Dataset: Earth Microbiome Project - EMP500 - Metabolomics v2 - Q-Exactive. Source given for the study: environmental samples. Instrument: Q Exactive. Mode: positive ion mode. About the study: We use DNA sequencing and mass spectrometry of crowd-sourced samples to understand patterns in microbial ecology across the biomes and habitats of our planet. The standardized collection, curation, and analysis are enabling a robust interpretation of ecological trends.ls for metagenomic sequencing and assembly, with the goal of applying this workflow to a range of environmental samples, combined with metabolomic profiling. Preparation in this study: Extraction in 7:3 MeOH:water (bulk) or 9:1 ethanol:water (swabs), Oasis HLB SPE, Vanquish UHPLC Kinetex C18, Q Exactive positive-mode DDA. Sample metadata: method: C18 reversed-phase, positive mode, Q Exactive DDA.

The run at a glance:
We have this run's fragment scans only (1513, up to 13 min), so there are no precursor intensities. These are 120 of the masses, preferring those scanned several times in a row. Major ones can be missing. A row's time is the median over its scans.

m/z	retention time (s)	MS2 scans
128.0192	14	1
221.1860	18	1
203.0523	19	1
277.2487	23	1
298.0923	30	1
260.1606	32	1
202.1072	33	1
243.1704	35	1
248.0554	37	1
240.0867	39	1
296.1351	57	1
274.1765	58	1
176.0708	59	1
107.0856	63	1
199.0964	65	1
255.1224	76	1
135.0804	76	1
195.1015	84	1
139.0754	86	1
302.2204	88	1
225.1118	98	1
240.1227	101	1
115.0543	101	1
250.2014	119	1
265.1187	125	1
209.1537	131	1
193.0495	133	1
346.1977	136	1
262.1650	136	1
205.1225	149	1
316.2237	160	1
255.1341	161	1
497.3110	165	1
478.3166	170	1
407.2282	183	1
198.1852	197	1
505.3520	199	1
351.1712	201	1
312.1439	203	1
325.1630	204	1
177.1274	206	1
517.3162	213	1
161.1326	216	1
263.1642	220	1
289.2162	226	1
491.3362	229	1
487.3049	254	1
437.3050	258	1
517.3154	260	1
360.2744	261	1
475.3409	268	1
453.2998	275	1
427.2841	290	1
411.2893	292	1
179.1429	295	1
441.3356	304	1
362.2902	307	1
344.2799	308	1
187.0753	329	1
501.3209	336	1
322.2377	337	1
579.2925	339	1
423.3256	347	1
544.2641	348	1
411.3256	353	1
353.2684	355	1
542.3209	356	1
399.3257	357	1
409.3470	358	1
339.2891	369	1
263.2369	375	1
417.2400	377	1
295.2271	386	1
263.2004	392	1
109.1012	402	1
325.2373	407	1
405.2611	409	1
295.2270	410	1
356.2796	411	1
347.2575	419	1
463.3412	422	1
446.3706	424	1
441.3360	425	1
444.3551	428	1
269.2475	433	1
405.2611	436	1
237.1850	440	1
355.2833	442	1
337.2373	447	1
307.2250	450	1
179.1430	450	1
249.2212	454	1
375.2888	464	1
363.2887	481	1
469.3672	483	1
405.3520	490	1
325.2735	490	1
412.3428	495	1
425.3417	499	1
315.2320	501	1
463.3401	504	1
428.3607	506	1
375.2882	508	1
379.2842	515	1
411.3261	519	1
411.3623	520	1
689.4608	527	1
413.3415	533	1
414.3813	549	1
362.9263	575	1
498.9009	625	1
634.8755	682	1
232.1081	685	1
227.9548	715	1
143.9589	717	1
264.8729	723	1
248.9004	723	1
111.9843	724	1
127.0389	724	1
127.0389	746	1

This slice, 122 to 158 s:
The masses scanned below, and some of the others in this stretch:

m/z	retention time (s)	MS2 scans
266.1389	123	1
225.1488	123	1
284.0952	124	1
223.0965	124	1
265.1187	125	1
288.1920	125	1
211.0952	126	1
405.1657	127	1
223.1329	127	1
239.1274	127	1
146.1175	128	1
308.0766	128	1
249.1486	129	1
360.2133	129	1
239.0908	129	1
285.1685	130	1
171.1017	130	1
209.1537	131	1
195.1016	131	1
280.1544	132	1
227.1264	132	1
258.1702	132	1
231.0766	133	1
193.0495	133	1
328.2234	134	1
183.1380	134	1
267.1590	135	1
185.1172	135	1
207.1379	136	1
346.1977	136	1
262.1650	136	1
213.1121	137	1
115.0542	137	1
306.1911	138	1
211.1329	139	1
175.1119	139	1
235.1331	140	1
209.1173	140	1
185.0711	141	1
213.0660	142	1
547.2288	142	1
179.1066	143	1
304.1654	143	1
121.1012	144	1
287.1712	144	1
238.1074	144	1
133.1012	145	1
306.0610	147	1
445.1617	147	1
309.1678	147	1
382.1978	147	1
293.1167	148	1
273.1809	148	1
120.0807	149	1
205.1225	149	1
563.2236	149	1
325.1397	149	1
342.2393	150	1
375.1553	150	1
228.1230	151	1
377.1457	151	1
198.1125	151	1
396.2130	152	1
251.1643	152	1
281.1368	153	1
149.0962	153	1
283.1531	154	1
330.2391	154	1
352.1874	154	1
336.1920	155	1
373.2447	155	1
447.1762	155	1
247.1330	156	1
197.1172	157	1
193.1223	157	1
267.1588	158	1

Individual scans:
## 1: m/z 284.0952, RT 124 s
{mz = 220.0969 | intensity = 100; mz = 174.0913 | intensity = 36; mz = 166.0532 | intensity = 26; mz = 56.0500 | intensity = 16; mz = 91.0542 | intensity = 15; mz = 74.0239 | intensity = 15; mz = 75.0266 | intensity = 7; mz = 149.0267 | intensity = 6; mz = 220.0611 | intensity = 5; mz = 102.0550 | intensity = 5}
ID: Ion C13H18NO4S+, likely [M+H]+ of C13H17NO4S; structure open. Class: Carboxylic acids and derivatives.
Peak assignments: 220.0969 C12H14NO3+ (loss of CH4OS) | 220.0611 C11H10NO4+ | 174.0913 C11H12NO+ | 166.0532 C5H12NO3S+ | 149.0267 C5H9O3S+ | 102.0550 C4H8NO2+ | 91.0542 C7H7+ | 74.0239 C2H4NO2+ | 56.0500 C3H6N+
Candidates for C13H17NO4S [M+H]+, with the chance of each: 4-methylsulfinyl-2-[(2-phenylacetyl)amino]butanoic acid, CS(=O)CCC(NC(=O)Cc1ccccc1)C(=O)O (in silico): 0.22 | not listed: 0.78

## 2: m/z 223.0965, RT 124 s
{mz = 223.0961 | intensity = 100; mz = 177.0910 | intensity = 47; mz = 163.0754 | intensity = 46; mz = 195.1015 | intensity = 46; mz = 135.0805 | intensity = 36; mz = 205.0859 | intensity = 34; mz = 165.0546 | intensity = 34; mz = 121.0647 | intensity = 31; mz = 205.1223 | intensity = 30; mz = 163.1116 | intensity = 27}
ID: The ion is C12H15O4+.
Peak assignments: 223.0961 C12H15O4+ (precursor) | 205.0859 C12H13O3+ (loss of H2O) | 195.1015 C11H15O3+ (loss of CO) | 177.0910 C11H13O2+ (loss of CH2O2) | 165.0546 C9H9O3+ (loss of C3H6O) | 163.0754 C10H11O2+ (loss of C2H4O2) | 135.0805 C9H11O+ (loss of C3H4O3) | 121.0647 C8H9O+

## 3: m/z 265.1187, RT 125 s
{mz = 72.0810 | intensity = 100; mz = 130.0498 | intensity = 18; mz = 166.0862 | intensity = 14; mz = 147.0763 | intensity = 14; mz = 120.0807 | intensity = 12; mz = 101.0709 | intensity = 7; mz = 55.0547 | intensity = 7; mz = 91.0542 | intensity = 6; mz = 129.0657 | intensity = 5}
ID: C13H16N2O4, seen as [M+H]+; assigned to Phenylacetylglutamine, NC(=O)CCC(NC(=O)Cc1ccccc1)C(=O)O.
Peak assignments: 166.0862 C9H12NO2+ (loss of C4H5NO2) | 147.0763 C5H11N2O3+ (piece *NC(CCC(N)=O)C(=O)O) | 130.0498 C5H8NO3+ (piece *C(CCC(N)=O)C(=O)O) | 129.0657 C5H9N2O2+ | 120.0807 C8H10N+ | 101.0709 C4H9N2O+ | 91.0542 C7H7+ benzyl/tropylium | 72.0810 C4H10N+ | 55.0547 C4H7+
Candidates for C13H16N2O4 [M+H]+, with the chance of each: Phenylacetylglutamine, NC(=O)CCC(NC(=O)Cc1ccccc1)C(=O)O: 0.93 | not listed: 0.07

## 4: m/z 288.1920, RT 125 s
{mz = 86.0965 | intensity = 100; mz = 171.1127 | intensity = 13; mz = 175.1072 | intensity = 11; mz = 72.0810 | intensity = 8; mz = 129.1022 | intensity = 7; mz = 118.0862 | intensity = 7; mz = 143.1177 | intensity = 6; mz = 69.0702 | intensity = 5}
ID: [M+H]+ of C13H25N3O4; a weak lead is Ile-Gly-Val, CCC(C)C(N)C(=O)NCC(=O)NC(C(=O)O)C(C)C or something close to it.
Peak assignments: 175.1072 C7H15N2O3+ | 171.1127 C8H15N2O2+ | 143.1177 C7H15N2O+ | 129.1022 C6H13N2O+ | 118.0862 C5H12NO2+ | 86.0965 C5H12N+ | 72.0810 C4H10N+ | 69.0702 C5H9+

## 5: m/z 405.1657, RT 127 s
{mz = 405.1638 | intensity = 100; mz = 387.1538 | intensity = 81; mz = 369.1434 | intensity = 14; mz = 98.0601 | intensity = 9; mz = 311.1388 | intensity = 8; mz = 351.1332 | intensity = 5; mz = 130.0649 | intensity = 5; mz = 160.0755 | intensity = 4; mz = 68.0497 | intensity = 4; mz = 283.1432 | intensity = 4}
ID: Ion formula probably C20H25N2O7+.
Peak assignments: 405.1638 C20H25N2O7+ (precursor) | 387.1538 C20H23N2O6+ (loss of H2O) | 369.1434 C20H21N2O5+ (loss of 2 H2O) | 351.1332 C20H19N2O4+ (loss of 3 H2O) | 311.1388 C18H19N2O3+ (loss of C2H6O4) | 283.1432 C17H19N2O2+ | 160.0755 C10H10NO+ | 130.0649 C9H8N+ | 98.0601 C5H8NO+ | 68.0497 C4H6N+

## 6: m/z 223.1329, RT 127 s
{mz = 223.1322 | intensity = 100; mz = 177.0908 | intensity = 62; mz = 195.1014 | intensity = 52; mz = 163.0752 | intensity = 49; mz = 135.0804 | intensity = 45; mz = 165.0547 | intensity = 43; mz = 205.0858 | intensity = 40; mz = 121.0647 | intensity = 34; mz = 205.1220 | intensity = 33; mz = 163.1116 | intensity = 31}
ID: The ion is C13H19O3+.
Peak assignments: 223.1322 C13H19O3+ (precursor) | 205.1220 C13H17O2+ (loss of H2O) | 195.1014 C11H15O3+ (loss of C2H4) | 177.0908 C11H13O2+ (loss of C2H6O) | 165.0547 C9H9O3+ (loss of C4H10) | 163.1116 C11H15O+ (loss of C2H4O2) | 163.0752 C10H11O2+ (loss of C3H8O) | 135.0804 C9H11O+ (loss of C4H8O2) | 121.0647 C8H9O+

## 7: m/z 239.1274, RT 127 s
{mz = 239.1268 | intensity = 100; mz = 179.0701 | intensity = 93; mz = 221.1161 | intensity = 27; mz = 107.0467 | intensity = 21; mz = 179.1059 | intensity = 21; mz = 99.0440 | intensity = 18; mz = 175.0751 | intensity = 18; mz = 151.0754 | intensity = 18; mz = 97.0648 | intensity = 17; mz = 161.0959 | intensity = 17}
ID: The ion is C13H19O4+.
Peak assignments: 239.1268 C13H19O4+ (precursor) | 179.1059 C11H15O2+ (loss of C2H4O2) | 179.0701 C10H11O3+ (loss of C3H8O) | 175.0751 C11H11O2+ | 161.0959 C11H13O+ (loss of C2H6O3) | 151.0754 C9H11O2+ (loss of C4H8O2) | 99.0440 C5H7O2+ | 97.0648 C6H9O+

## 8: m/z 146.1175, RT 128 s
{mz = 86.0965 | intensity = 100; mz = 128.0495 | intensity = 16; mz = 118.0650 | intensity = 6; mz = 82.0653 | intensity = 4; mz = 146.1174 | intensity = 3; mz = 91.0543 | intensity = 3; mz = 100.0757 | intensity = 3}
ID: The ion is C7H16NO2+.
Peak assignments: 146.1174 C7H16NO2+ (precursor) | 86.0965 C5H12N+ (loss of C2H4O2)

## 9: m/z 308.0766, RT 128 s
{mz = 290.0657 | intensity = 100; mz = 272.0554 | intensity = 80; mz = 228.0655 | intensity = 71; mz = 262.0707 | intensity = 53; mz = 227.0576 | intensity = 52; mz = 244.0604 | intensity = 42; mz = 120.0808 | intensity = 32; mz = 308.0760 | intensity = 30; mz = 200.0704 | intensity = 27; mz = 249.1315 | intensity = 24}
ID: The ion is C14H14NO7+.
Peak assignments: 308.0760 C14H14NO7+ (precursor) | 290.0657 C14H12NO6+ (loss of H2O) | 272.0554 C14H10NO5+ (loss of 2 H2O) | 262.0707 C13H12NO5+ (loss of CH2O2) | 244.0604 C13H10NO4+ (loss of CH2O2 + H2O) | 228.0655 C13H10NO3+ (loss of CH4O4) | 227.0576 C13H9NO3+• | 200.0704 C12H10NO2+ | 120.0808 C8H10N+

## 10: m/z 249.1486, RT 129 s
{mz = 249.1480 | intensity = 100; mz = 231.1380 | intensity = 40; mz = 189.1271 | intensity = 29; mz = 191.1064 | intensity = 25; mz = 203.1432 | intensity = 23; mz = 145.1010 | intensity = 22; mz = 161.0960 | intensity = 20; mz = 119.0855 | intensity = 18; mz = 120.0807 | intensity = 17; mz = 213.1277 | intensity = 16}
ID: The ion is best explained as C15H21O3+.
Peak assignments: 249.1480 C15H21O3+ (precursor) | 231.1380 C15H19O2+ (loss of H2O) | 213.1277 C15H17O+ (loss of 2 H2O) | 203.1432 C14H19O+ (loss of CH2O2) | 191.1064 C12H15O2+ (loss of C3H6O) | 189.1271 C13H17O+ (loss of C2H4O2) | 161.0960 C11H13O+ (loss of C4H8O2) | 119.0855 C9H11+

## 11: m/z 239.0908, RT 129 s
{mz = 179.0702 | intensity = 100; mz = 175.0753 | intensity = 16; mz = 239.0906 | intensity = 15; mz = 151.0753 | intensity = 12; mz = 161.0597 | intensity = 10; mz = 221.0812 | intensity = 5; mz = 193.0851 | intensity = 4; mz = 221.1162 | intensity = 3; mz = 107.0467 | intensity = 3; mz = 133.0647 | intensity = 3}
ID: Ion C12H15O5+, likely [M+H]+ of C12H14O5; structure open.
Peak assignments: 239.0906 C12H15O5+ (precursor) | 221.0812 C12H13O4+ (loss of H2O) | 193.0851 C11H13O3+ (loss of CH2O2) | 179.0702 C10H11O3+ (loss of C2H4O2) | 175.0753 C11H11O2+ (loss of CH2O2 + H2O) | 161.0597 C10H9O2+ (loss of C2H6O3) | 151.0753 C9H11O2+ (loss of C3H4O3)

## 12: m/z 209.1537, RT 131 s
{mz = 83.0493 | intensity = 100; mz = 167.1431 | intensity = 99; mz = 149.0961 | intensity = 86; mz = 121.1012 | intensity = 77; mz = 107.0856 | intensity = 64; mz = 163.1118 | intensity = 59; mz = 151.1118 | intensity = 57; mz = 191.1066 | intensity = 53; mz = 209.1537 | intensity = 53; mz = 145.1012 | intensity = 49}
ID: The ion is C13H21O2+.
Peak assignments: 209.1537 C13H21O2+ (precursor) | 167.1431 C11H19O+ (loss of C2H2O) | 163.1118 C11H15O+ (loss of C2H6O) | 151.1118 C10H15O+ (loss of C3H6O) | 149.0961 C10H13O+ (loss of C3H8O) | 107.0856 C8H11+ | 83.0493 C5H7O+

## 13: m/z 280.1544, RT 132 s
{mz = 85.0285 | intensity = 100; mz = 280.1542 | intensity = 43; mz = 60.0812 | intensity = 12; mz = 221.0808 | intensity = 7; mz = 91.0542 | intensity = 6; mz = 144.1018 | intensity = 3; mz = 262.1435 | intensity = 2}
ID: C15H22NO4, seen as [M]+. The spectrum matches Phenylacetyl-carnitine, C[N+](C)(C)CC(CC(=O)O)OC(=O)Cc1ccccc1 (MSI level 2).
Peak assignments: 280.1542 C15H22NO4+ (precursor) | 221.0808 C12H13O4+ (piece *CC(CC(=O)O)OC(=O)Cc1ccccc1) | 144.1018 C7H14NO2+ | 91.0542 C7H7+ benzyl/tropylium | 85.0285 C4H5O2+ acylcarnitine marker | 60.0812 C3H10N+ protonated trimethylamine

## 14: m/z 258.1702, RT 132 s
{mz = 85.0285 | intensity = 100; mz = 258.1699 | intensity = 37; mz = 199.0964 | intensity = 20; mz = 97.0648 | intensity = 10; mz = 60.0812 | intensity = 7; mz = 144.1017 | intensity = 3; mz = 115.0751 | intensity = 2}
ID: Fragments are those of a acylcarnitine. Mass fits CAR 6:1, C13H23NO4, as [M+H]+. The chain is known only by its carbons and double bonds.
Peak assignments: 258.1699 C13H24NO4+ (precursor) | 199.0964 C10H15O4+ (loss of C3H9N) | 97.0648 C6H9O+ | 85.0285 C4H5O2+ | 60.0812 C3H10N+

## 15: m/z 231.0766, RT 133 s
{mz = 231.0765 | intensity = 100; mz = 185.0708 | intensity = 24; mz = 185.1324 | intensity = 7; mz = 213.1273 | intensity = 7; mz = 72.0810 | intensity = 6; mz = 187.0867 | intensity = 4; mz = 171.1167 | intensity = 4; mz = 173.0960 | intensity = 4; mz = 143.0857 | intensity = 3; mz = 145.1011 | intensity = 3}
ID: Ion formula probably C12H11N2O3+. Another ion of the same compound would help confirm this.

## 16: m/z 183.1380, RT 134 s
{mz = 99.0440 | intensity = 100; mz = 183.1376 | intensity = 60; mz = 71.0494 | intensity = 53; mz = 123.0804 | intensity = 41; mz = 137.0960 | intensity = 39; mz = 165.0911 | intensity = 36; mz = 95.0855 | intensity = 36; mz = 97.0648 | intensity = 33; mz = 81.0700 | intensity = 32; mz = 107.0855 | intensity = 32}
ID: The ion is C11H19O2+.
Peak assignments: 183.1376 C11H19O2+ (precursor) | 137.0960 C9H13O+ (loss of C2H6O) | 123.0804 C8H11O+ (loss of C3H8O) | 107.0855 C8H11+ (loss of C3H8O2) | 99.0440 C5H7O2+ (loss of C6H12) | 97.0648 C6H9O+ (loss of C5H10O) | 95.0855 C7H11+ (loss of C4H8O2) | 81.0700 C6H9+ | 71.0494 C4H7O+

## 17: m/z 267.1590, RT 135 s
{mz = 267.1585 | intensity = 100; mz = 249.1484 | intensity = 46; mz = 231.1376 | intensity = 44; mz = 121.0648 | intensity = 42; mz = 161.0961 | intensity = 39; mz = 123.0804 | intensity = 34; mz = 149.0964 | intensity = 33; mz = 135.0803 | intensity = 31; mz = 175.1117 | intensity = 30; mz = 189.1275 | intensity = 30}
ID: The ion is C15H23O4+.
Peak assignments: 267.1585 C15H23O4+ (precursor) | 249.1484 C15H21O3+ (loss of H2O) | 231.1376 C15H19O2+ (loss of 2 H2O) | 189.1275 C13H17O+ (loss of C2H6O3) | 175.1117 C12H15O+ (loss of C3H8O3) | 161.0961 C11H13O+ | 149.0964 C10H13O+ | 135.0803 C9H11O+ | 123.0804 C8H11O+ | 121.0648 C8H9O+

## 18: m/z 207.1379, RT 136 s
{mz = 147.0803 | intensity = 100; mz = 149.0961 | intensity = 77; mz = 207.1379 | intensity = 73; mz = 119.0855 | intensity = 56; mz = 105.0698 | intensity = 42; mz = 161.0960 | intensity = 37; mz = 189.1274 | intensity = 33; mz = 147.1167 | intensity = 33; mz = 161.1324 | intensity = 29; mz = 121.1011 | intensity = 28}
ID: The ion is C13H19O2+.
Peak assignments: 207.1379 C13H19O2+ (precursor) | 189.1274 C13H17O+ (loss of H2O) | 161.0960 C11H13O+ (loss of C2H6O) | 149.0961 C10H13O+ (loss of C3H6O) | 147.0803 C10H11O+ (loss of C3H8O) | 119.0855 C9H11+ (loss of C4H8O2) | 105.0698 C8H9+

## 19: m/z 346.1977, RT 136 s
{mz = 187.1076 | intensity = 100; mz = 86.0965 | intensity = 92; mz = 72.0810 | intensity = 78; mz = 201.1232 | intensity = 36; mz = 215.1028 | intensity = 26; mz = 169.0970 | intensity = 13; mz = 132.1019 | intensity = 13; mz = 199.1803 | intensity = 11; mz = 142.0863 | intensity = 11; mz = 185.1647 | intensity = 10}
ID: Ion C15H28N3O6+, likely [M+H]+ of C15H27N3O6; structure open.
Peak assignments: 215.1028 C9H15N2O4+ | 201.1232 C9H17N2O3+ | 199.1803 C11H23N2O+ | 187.1076 C8H15N2O3+ | 185.1647 C10H21N2O+ | 169.0970 C8H13N2O2+ | 142.0863 C7H12NO2+ | 132.1019 C6H14NO2+ | 86.0965 C5H12N+ | 72.0810 C4H10N+
Candidates for C15H27N3O6 [M+H]+, with the chance of each: Val-Asp-Ile, CCC(C)C(NC(=O)C(CC(=O)O)NC(=O)C(N)C(C)C)C(=O)O: 0.09 | Val-Asp-Leu, CC(C)CC(NC(=O)C(CC(=O)O)NC(=O)C(N)C(C)C)C(=O)O: 0.07 | not listed: 0.84

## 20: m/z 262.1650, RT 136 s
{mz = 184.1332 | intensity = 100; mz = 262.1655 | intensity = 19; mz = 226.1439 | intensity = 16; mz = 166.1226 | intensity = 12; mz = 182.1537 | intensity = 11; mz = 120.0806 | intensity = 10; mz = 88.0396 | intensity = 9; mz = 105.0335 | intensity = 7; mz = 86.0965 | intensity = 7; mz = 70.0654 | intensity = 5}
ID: The ion is C12H24NO5+.
Peak assignments: 262.1655 C12H24NO5+ (precursor) | 226.1439 C12H20NO3+ (loss of 2 H2O) | 184.1332 C10H18NO2+ (loss of C2H6O3) | 182.1537 C11H20NO+ (loss of CH4O4) | 166.1226 C10H16NO+ | 120.0806 C8H10N+ | 105.0335 C7H5O+ | 88.0396 C3H6NO2+ | 86.0965 C5H12N+ | 70.0654 C4H8N+

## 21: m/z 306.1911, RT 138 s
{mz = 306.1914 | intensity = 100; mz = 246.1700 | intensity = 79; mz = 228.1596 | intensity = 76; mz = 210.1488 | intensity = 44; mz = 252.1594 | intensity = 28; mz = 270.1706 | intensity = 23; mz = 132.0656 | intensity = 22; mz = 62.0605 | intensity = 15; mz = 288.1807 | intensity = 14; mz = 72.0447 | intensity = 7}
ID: Ion C14H28NO6+, likely [M+H]+ of C14H27NO6; structure open.
Peak assignments: 306.1914 C14H28NO6+ (precursor) | 288.1807 C14H26NO5+ (loss of H2O) | 270.1706 C14H24NO4+ (loss of 2 H2O) | 252.1594 C14H22NO3+ (loss of 3 H2O) | 246.1700 C12H24NO4+ (loss of C2H4O2) | 228.1596 C12H22NO3+ (loss of C2H6O3) | 210.1488 C12H20NO2+ | 132.0656 C5H10NO3+ | 72.0447 C3H6NO+ | 62.0605 C2H8NO+

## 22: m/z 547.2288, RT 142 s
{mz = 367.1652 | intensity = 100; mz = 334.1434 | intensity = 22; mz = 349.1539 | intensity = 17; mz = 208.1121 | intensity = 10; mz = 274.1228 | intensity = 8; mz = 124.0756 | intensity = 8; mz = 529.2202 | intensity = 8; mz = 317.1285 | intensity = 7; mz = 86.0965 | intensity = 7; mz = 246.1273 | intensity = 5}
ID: Ion C27H35N2O10+, likely [M+H]+ of C27H34N2O10; structure open.
Peak assignments: 367.1652 C21H23N2O4+ | 349.1539 C21H21N2O3+ | 334.1434 C21H20NO3+ | 274.1228 C19H16NO+ | 246.1273 C18H16N+ | 208.1121 C15H14N+ | 124.0756 C7H10NO+ | 86.0965 C5H12N+

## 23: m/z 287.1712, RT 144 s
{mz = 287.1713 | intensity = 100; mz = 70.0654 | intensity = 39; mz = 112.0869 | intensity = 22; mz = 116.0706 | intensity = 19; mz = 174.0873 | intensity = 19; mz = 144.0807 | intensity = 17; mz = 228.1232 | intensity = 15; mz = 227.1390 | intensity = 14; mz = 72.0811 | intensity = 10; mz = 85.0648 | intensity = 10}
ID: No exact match. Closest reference: Arg-C6:0, CCCCCC(=O)NC(CCCN=C(N)N)C(=O)O ([M+H]+ 273.1921), shifted by +13.9793 (+O -H2). Likely C12H22N4O4, observed as [M+H]+. Treat the relationship as a lead only.
Peak assignments: 287.1713 C12H23N4O4+ (precursor) | 228.1232 C11H18NO4+ (loss of CH5N3) | 227.1390 C11H19N2O3+ (loss of CH4N2O) | 144.0807 C10H10N+ | 116.0706 C5H10NO2+ | 112.0869 C5H10N3+ | 85.0648 C5H9O+ | 72.0811 C4H10N+ | 70.0654 C4H8N+

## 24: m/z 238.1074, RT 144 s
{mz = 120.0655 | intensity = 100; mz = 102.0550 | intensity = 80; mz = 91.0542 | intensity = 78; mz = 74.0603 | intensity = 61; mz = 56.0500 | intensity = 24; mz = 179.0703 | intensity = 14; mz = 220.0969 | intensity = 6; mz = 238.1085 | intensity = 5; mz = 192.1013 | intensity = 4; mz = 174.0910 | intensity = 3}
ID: [M+H]+ of C12H15NO4; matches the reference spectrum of CC(O)C(NC(=O)Cc1ccccc1)C(=O)O.
Peak assignments: 238.1085 C12H16NO4+ (precursor) | 220.0969 C12H14NO3+ (loss of H2O) | 192.1013 C11H14NO2+ (loss of CH2O2) | 174.0910 C11H12NO+ (loss of CH2O2 + H2O) | 120.0655 C4H10NO3+ (piece *NC(C(=O)O)C(C)O) | 102.0550 C4H8NO2+ | 91.0542 C7H7+ benzyl/tropylium | 74.0603 C3H8NO+ | 56.0500 C3H6N+

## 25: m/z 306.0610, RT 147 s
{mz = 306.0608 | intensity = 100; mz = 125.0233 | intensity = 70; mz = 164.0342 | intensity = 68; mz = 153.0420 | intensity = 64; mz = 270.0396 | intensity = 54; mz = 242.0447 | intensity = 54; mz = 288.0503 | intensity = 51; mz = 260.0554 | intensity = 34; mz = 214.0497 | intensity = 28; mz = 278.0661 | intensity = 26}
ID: Ion C14H12NO7+, likely [M+H]+ of C14H11NO7; structure open.
Peak assignments: 306.0608 C14H12NO7+ (precursor) | 288.0503 C14H10NO6+ (loss of H2O) | 278.0661 C13H12NO6+ (loss of CO) | 270.0396 C14H8NO5+ (loss of 2 H2O) | 260.0554 C13H10NO5+ (loss of CH2O2) | 242.0447 C13H8NO4+ (loss of CH2O2 + H2O) | 214.0497 C12H8NO3+ (loss of C2H4O4) | 164.0342 C8H6NO3+ | 153.0420 C7H7NO3+• | 125.0233 C6H5O3+

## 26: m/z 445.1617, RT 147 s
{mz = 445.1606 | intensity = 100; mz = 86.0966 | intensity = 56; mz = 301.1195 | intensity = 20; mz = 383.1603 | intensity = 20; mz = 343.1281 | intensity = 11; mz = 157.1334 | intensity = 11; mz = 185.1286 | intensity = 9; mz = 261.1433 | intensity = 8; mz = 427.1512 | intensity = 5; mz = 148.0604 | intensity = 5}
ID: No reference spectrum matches. Candidate ion formulas, none certain: C23H21N6O4+ 0.37. Low-mass fragments fit 157.1334 C8H17N2O+, 148.0604 C5H10NO4+, 86.0966 C5H12N+. Commonly read as 86.0966 (leucine or isoleucine immonium), though other structures fit.

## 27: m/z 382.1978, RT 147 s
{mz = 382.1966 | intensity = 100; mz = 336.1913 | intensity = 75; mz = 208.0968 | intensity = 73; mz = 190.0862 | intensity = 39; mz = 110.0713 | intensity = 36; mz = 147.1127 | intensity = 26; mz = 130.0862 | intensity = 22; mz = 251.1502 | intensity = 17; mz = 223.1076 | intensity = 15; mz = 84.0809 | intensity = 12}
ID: Ion C18H28N3O6+, likely [M+H]+ of C18H27N3O6; structure open. Class: Carboxylic acids and derivatives.
Peak assignments: 382.1966 C18H28N3O6+ (precursor) | 336.1913 C17H26N3O4+ (loss of CH2O2) | 223.1076 C11H15N2O3+ | 208.0968 C11H14NO3+ | 190.0862 C11H12NO2+ | 130.0862 C6H12NO2+ | 110.0713 C5H8N3+ | 84.0809 C5H10N+

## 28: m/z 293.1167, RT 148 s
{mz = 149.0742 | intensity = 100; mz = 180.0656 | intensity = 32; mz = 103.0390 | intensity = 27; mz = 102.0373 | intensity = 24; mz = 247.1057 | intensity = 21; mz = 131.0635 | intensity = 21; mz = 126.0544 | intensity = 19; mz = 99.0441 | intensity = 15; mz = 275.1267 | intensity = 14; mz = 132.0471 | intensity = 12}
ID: Ion formula probably C11H21N2O5S+. A better scan would help confirm this.
Peak assignments: 180.0656 C9H10NO3+ | 149.0742 C5H13N2OS+ | 132.0471 C5H10NOS+ | 131.0635 C5H11N2S+ | 126.0544 C6H8NO2+ | 103.0390 C4H7O3+ | 102.0373 C4H8NS+ | 99.0441 C5H7O2+

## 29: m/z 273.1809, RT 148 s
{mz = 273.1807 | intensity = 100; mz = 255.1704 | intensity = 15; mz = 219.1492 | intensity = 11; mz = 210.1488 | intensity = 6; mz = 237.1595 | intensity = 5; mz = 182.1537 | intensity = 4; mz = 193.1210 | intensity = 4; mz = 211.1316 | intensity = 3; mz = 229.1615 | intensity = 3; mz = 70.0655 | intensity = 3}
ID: Ion C13H25N2O4+, likely [M+H]+ of C13H24N2O4; structure open.
Peak assignments: 273.1807 C13H25N2O4+ (precursor) | 255.1704 C13H23N2O3+ (loss of H2O) | 237.1595 C13H21N2O2+ (loss of 2 H2O) | 219.1492 C13H19N2O+ (loss of 3 H2O) | 210.1488 C12H20NO2+ (loss of CH5NO2) | 182.1537 C11H20NO+ (loss of C2H5NO3) | 70.0655 C4H8N+

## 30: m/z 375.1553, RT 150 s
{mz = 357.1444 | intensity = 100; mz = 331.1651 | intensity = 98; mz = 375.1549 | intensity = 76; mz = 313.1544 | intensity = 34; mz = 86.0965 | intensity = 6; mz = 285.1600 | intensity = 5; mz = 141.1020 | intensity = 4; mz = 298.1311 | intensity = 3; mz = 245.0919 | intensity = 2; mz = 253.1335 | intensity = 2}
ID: Ion C19H23N2O6+, likely [M+H]+ of C19H22N2O6; structure open.
Peak assignments: 375.1549 C19H23N2O6+ (precursor) | 357.1444 C19H21N2O5+ (loss of H2O) | 331.1651 C18H23N2O4+ (loss of CO2) | 313.1544 C18H21N2O3+ (loss of CH2O3) | 285.1600 C17H21N2O2+ (loss of C2H2O4) | 141.1020 C7H13N2O+ | 86.0965 C5H12N+

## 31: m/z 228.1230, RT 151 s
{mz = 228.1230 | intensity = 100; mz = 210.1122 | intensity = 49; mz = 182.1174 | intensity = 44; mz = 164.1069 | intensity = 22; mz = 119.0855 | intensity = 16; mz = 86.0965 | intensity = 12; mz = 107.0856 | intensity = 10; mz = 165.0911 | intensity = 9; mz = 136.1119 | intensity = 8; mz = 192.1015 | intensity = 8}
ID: Ion C11H18NO4+, likely [M+H]+ of C11H17NO4; structure open.
Peak assignments: 228.1230 C11H18NO4+ (precursor) | 210.1122 C11H16NO3+ (loss of H2O) | 192.1015 C11H14NO2+ (loss of 2 H2O) | 182.1174 C10H16NO2+ (loss of CH2O2) | 165.0911 C10H13O2+ (loss of CH5NO2) | 164.1069 C10H14NO+ (loss of CH2O2 + H2O) | 136.1119 C9H14N+ (loss of C2H4O4) | 119.0855 C9H11+ | 107.0856 C8H11+ | 86.0965 C5H12N+

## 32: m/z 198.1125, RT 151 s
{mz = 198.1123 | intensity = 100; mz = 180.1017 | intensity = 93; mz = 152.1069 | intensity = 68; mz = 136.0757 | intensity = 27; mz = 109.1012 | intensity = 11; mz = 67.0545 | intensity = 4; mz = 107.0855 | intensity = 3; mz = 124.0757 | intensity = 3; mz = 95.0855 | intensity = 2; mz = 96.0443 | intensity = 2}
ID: Ion C10H16NO3+, likely [M+H]+ of C10H15NO3; structure open.
Peak assignments: 198.1123 C10H16NO3+ (precursor) | 180.1017 C10H14NO2+ (loss of H2O) | 152.1069 C9H14NO+ (loss of CH2O2) | 136.0757 C8H10NO+ (loss of C2H6O2) | 109.1012 C8H13+ (loss of C2H3NO3)

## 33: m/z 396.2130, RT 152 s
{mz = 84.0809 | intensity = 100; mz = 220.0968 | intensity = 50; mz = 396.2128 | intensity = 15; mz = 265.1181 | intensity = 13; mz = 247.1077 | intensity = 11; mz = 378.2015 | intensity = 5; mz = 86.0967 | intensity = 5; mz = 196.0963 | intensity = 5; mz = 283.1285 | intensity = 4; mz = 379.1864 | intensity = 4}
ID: Ion C19H30N3O6+, likely [M+H]+ of C19H29N3O6; structure open.
Peak assignments: 396.2128 C19H30N3O6+ (precursor) | 378.2015 C19H28N3O5+ (loss of H2O) | 283.1285 C13H19N2O5+ | 265.1181 C13H17N2O4+ | 247.1077 C13H15N2O3+ | 220.0968 C12H14NO3+ | 196.0963 C10H14NO3+ | 86.0967 C5H12N+ | 84.0809 C5H10N+

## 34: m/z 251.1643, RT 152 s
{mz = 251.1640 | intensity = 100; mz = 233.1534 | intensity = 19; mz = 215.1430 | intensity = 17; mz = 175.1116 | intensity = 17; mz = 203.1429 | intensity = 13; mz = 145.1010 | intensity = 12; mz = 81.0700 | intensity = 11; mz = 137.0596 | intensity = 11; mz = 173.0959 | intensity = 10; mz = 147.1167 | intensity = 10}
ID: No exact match. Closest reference: parthenolide, C=C1C(=O)OC2C1CCC(C)=CCCC1(C)OC21 ([M+H]+ 249.1485), shifted by +2.0157 (+H2). That gives C15H22O3 ([M+H]+). The scaffold is a hypothesis.
Peak assignments: 251.1640 C15H23O3+ (precursor) | 233.1534 C15H21O2+ (loss of H2O) | 215.1430 C15H19O+ (loss of 2 H2O) | 203.1429 C14H19O+ (loss of CH4O2) | 175.1116 C12H15O+ (loss of C3H8O2) | 173.0959 C12H13O+ | 137.0596 C8H9O2+ | 81.0700 C6H9+

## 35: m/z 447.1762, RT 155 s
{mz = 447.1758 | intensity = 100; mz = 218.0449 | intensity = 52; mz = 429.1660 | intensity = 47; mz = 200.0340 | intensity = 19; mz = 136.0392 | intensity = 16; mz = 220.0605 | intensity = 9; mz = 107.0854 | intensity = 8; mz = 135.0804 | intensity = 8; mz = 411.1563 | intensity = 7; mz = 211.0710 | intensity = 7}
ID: Ion C22H27N2O8+, likely [M+H]+ of C22H26N2O8; structure open.
Peak assignments: 447.1758 C22H27N2O8+ (precursor) | 429.1660 C22H25N2O7+ (loss of H2O) | 411.1563 C22H23N2O6+ (loss of 2 H2O) | 220.0605 C11H10NO4+ | 218.0449 C11H8NO4+ | 211.0710 C9H11N2O4+ | 200.0340 C11H6NO3+ | 136.0392 C7H6NO2+ | 135.0804 C9H11O+ | 107.0854 C8H11+

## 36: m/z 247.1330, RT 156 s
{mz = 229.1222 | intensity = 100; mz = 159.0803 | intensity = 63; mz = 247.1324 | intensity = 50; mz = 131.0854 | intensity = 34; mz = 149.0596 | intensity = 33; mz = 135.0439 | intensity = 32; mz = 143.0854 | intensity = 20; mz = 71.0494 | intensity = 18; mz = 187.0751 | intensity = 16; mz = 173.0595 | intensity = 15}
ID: The ion is C15H19O3+.
Peak assignments: 247.1324 C15H19O3+ (precursor) | 229.1222 C15H17O2+ (loss of H2O) | 187.0751 C12H11O2+ (loss of C3H8O) | 173.0595 C11H9O2+ (loss of C4H10O) | 159.0803 C11H11O+ (loss of C4H8O2) | 149.0596 C9H9O2+ (loss of C6H10O) | 143.0854 C11H11+ | 135.0439 C8H7O2+ | 71.0494 C4H7O+

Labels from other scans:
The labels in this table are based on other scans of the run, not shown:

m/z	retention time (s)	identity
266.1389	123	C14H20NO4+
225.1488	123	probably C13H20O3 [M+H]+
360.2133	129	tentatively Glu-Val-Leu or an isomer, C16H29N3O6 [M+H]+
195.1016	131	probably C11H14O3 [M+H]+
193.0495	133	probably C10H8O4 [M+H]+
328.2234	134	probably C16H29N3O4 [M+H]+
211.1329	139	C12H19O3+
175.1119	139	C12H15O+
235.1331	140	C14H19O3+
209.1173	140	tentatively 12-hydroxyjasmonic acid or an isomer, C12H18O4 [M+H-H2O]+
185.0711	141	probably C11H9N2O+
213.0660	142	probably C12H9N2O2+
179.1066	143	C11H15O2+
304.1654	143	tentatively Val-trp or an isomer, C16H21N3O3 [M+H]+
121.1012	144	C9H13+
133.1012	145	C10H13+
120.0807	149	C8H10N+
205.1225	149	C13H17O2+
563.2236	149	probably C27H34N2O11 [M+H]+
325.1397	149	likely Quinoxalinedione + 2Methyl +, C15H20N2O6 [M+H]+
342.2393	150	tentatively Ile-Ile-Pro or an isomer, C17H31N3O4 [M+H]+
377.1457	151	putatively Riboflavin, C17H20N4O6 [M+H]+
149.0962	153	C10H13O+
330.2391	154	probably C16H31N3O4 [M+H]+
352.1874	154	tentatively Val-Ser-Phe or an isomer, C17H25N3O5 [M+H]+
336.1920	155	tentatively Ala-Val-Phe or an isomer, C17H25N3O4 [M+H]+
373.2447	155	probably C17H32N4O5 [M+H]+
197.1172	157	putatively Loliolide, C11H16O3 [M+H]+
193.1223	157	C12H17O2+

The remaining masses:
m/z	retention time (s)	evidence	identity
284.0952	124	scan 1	probably C13H17NO4S [M+H]+
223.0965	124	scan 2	C12H15O4+
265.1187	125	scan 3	Phenylacetylglutamine, C13H16N2O4 [M+H]+
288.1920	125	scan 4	tentatively Ile-Gly-Val or an isomer, C13H25N3O4 [M+H]+
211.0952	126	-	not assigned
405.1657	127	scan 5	tentatively C20H25N2O7+
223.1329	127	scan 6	C13H19O3+
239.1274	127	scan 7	C13H19O4+
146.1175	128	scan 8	C7H16NO2+
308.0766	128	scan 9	C14H14NO7+
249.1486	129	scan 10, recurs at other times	C15H21O3+ (perhaps background, or a peak's tail)
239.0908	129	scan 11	probably C12H14O5 [M+H]+
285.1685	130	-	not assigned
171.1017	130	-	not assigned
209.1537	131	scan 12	C13H21O2+
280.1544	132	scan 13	putatively Phenylacetyl-carnitine, C15H22NO4 [M]+
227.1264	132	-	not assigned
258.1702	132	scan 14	CAR 6:1, C13H23NO4 [M+H]+
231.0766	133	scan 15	tentatively C12H11N2O3+
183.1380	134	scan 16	C11H19O2+
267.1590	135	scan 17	C15H23O4+
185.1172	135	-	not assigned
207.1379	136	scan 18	C13H19O2+
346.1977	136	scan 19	probably C15H27N3O6 [M+H]+
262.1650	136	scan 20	C12H24NO5+
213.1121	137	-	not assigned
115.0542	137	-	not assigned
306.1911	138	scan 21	probably C14H27NO6 [M+H]+
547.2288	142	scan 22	probably C27H34N2O10 [M+H]+
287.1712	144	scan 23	probably C12H22N4O4 [M+H]+
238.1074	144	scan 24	putatively CC(O)C(NC(=O)Cc1ccccc1)C(=O)O, C12H15NO4 [M+H]+
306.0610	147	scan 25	probably C14H11NO7 [M+H]+
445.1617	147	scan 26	not assigned
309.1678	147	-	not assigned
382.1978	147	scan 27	probably C18H27N3O6 [M+H]+
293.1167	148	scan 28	tentatively C11H21N2O5S+
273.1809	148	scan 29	probably C13H24N2O4 [M+H]+
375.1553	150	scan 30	probably C19H22N2O6 [M+H]+
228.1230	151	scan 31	probably C11H17NO4 [M+H]+
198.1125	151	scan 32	probably C10H15NO3 [M+H]+
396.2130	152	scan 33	probably C19H29N3O6 [M+H]+
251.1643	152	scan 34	probably C15H22O3 [M+H]+
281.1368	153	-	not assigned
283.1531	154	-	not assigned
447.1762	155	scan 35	probably C22H26N2O8 [M+H]+
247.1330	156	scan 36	C15H19O3+
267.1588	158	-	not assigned